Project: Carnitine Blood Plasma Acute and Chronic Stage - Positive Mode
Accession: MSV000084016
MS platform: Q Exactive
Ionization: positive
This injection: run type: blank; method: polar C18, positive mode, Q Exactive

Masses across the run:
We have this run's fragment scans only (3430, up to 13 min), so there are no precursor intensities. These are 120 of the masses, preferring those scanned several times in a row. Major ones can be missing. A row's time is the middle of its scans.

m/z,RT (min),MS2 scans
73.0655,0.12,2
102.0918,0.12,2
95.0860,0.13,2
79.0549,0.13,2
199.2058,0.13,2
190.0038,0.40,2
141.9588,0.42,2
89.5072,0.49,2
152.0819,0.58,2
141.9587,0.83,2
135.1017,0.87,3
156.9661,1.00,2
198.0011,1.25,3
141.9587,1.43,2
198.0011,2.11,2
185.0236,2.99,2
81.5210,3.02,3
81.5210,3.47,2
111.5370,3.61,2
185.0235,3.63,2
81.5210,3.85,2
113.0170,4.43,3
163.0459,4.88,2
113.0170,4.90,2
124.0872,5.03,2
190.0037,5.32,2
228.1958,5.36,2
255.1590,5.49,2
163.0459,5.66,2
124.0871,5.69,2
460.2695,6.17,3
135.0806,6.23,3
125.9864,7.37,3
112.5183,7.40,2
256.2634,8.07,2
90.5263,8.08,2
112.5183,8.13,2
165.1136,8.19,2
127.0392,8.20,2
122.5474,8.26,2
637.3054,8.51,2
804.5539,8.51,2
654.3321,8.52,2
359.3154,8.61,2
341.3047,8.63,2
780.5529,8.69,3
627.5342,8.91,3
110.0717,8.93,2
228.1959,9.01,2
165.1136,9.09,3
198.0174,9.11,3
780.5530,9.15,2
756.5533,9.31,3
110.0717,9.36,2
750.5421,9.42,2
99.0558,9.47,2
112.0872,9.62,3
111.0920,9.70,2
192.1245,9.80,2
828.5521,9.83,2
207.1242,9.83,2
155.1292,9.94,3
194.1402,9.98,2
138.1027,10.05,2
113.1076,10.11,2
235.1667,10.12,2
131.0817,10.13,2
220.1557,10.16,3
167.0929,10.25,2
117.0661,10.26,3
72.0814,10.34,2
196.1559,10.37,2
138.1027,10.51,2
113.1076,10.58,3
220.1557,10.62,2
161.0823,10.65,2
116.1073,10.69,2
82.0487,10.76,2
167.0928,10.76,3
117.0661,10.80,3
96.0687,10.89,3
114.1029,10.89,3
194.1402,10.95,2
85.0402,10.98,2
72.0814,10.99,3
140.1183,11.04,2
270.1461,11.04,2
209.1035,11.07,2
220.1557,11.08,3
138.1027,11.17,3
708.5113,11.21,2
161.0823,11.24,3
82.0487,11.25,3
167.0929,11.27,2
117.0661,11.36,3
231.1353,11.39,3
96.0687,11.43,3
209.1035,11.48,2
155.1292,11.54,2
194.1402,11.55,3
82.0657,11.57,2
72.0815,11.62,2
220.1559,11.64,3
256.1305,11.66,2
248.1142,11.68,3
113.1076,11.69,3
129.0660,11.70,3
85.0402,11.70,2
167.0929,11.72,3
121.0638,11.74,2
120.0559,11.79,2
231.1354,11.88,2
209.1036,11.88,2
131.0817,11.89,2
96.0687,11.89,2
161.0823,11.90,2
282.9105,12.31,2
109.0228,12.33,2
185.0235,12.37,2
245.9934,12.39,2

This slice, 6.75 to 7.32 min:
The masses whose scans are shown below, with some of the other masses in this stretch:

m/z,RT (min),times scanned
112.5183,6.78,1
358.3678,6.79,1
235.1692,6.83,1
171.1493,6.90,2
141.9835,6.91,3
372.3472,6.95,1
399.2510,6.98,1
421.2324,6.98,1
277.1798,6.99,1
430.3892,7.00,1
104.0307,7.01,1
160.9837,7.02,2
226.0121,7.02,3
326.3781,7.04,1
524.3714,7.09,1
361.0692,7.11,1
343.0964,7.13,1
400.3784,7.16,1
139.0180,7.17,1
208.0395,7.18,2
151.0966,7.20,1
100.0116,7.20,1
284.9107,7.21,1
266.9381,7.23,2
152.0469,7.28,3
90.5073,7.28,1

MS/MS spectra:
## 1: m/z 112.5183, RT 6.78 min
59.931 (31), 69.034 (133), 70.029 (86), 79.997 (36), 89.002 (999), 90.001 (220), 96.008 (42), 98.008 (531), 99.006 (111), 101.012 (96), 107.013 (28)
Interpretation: No annotation.

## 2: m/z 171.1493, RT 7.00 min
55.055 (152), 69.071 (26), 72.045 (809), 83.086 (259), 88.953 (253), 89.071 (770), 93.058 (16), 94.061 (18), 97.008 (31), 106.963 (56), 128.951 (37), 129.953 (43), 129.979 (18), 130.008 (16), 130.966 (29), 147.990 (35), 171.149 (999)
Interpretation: [M+H]+ of C9H18N2O; best candidate, uncertain: 3-Cyclohexyl-1,1-dimethylurea, CN(C)C(=O)NC1CCCCC1. Estimated probability 0.55.
Candidates for C9H18N2O [M+H]+, with the chance of each: 55% 3-Cyclohexyl-1,1-dimethylurea, CN(C)C(=O)NC1CCCCC1; 45% not listed
Peaks: 171.149: precursor; 89.071: C3H9N2O+ (C6H10 lost); 83.086: C6H11+ (C3H8N2O lost); 72.045: C3H6NO+ (C6H13N lost); 55.055: C4H7+

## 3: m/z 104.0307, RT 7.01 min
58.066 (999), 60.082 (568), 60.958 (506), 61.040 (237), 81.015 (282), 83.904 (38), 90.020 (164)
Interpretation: Unknown.

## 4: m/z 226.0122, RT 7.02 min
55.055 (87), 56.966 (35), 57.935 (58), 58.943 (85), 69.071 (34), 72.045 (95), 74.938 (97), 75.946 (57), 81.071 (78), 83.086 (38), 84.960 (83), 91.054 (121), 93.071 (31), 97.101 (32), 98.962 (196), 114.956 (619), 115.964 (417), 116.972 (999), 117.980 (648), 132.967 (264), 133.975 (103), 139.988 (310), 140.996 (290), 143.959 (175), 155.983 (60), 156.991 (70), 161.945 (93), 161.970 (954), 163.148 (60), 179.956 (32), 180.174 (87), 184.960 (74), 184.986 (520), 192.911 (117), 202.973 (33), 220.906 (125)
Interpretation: Reads as inorganic or metal-containing ion. Estimated probability 0.80.

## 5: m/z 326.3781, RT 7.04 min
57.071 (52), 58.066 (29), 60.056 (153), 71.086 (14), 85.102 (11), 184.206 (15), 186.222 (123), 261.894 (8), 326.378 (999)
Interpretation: Ion formula C22H48N+; adduct and structure open. Estimated probability 0.99.
Peaks: 326.378: precursor; 186.222: C12H28N+; 184.206: C12H26N+; 85.102: C6H13+; 71.086: C5H11+; 58.066: C3H8N+; 57.071: C4H9+

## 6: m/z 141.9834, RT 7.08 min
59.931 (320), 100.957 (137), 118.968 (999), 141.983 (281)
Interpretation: Reads as inorganic or metal-containing ion. This scan alone may not settle the call. Estimated probability 0.74.

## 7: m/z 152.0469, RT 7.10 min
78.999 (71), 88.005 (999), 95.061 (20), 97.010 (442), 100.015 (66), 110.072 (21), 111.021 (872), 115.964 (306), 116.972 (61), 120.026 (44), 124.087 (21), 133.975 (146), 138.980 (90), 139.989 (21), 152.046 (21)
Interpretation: Best ion formula, uncertain: C6H11KNO+. This ion alone may not settle the call. Some main peaks are unassigned, so the spectrum may be mixed.

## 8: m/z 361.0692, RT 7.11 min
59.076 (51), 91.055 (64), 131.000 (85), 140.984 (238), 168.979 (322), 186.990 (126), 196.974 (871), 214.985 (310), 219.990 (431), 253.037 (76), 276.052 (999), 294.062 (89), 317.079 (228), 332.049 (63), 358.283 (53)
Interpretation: Mass differences fit CO2 to 317.079. Fragments with one fitting formula: 91.055 C7H7+.

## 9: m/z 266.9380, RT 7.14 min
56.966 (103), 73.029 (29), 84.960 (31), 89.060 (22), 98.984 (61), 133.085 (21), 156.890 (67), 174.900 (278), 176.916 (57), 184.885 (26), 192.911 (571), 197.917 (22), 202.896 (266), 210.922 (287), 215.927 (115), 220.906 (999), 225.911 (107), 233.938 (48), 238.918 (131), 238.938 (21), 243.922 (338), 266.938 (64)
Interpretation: Reads as inorganic or metal-containing ion. Estimated probability 0.80.

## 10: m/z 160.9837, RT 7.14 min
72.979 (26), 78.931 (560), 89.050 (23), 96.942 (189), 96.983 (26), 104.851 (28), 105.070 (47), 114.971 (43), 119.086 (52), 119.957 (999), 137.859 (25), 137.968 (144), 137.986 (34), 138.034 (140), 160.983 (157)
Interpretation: Reads as inorganic or metal-containing ion. Estimated probability 0.80.

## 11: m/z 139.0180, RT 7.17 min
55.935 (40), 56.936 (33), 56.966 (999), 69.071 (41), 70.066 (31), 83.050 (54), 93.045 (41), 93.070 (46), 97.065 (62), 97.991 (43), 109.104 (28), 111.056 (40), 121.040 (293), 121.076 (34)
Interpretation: Probably not a sample metabolite as such: calcium adduct ion, CaC4H7N2O+. This scan alone may not settle the call. Estimated probability 0.90.

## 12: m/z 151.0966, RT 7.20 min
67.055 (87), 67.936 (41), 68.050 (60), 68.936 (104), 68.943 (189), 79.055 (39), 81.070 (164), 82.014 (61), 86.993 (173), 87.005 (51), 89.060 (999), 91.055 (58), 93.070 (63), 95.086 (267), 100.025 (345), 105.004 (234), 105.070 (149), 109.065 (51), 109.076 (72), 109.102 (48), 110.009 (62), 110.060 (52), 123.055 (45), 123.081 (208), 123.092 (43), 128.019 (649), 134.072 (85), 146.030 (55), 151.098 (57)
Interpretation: [M+H]+ of C6H14O4, probably Triethylene glycol, OCCOCCOCCO. Some main peaks are unassigned, so the spectrum may be mixed.

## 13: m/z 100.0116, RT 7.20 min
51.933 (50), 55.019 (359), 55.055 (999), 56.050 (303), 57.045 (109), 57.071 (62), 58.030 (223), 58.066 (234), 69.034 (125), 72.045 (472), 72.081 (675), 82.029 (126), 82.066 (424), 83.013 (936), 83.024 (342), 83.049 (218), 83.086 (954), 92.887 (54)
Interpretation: Not annotated.

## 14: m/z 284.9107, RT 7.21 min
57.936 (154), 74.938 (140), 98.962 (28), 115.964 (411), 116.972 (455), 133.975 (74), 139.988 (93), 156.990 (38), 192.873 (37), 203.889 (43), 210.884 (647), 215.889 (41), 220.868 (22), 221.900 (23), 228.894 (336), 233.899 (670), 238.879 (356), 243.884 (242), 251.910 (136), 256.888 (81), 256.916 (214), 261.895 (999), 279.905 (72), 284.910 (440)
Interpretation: Reads as inorganic or metal-containing ion. Estimated probability 0.80.

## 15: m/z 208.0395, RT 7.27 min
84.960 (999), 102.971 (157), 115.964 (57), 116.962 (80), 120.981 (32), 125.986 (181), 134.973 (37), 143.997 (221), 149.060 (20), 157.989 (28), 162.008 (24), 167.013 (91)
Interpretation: Probably not a sample metabolite as such: calcium adduct ion, CaC7H10N3O2+. Estimated probability 0.80.

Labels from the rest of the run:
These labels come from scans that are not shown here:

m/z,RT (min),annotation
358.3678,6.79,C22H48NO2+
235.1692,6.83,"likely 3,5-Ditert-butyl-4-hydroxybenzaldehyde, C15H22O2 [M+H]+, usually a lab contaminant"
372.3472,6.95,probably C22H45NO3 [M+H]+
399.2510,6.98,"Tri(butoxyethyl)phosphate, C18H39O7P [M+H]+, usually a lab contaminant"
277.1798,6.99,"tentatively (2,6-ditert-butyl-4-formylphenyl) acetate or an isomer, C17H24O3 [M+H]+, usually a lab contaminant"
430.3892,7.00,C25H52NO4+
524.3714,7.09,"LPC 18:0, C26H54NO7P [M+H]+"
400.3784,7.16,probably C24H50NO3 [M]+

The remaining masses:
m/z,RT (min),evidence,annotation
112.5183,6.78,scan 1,no label
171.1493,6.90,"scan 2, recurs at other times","tentatively 3-Cyclohexyl-1,1-dimethylurea, C9H18N2O [M+H]+ (perhaps background, or a peak's tail)"
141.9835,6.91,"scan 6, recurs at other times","probably an inorganic or metal-containing ion (perhaps background, or a peak's tail)"
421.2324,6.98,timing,"probably [M+Na]+ of the molecule that gives 399.2510 (Tri(butoxyethyl)phosphate), usually a lab contaminant"
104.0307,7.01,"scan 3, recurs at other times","no label (perhaps background, or a peak's tail)"
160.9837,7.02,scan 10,probably an inorganic or metal-containing ion
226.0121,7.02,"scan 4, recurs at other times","probably an inorganic or metal-containing ion (perhaps background, or a peak's tail)"
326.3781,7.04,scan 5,C22H48N+
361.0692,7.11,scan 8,no label
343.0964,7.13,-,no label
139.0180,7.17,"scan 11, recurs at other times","probably a calcium adduct ion (perhaps background, or a peak's tail)"
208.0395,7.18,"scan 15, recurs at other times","probably a calcium adduct ion (perhaps background, or a peak's tail)"
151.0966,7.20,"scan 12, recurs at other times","likely Triethylene glycol, C6H14O4 [M+H]+ (the spectrum may be mixed), usually a lab contaminant (perhaps background, or a peak's tail)"
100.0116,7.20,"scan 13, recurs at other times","no label (perhaps background, or a peak's tail)"
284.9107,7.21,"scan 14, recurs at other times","probably an inorganic or metal-containing ion (perhaps background, or a peak's tail)"
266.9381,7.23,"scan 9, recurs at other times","probably an inorganic or metal-containing ion (perhaps background, or a peak's tail)"
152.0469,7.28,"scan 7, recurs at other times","tentatively C6H11KNO+ (the spectrum may be mixed) (perhaps background, or a peak's tail)"
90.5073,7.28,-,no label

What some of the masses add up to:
- At 6.98 min, 2 masses probably come from one molecule, Tri(butoxyethyl)phosphate (C18H39O7P), usually a lab contaminant: 399.2510 [M+H]+ and 421.2324 [M+Na]+.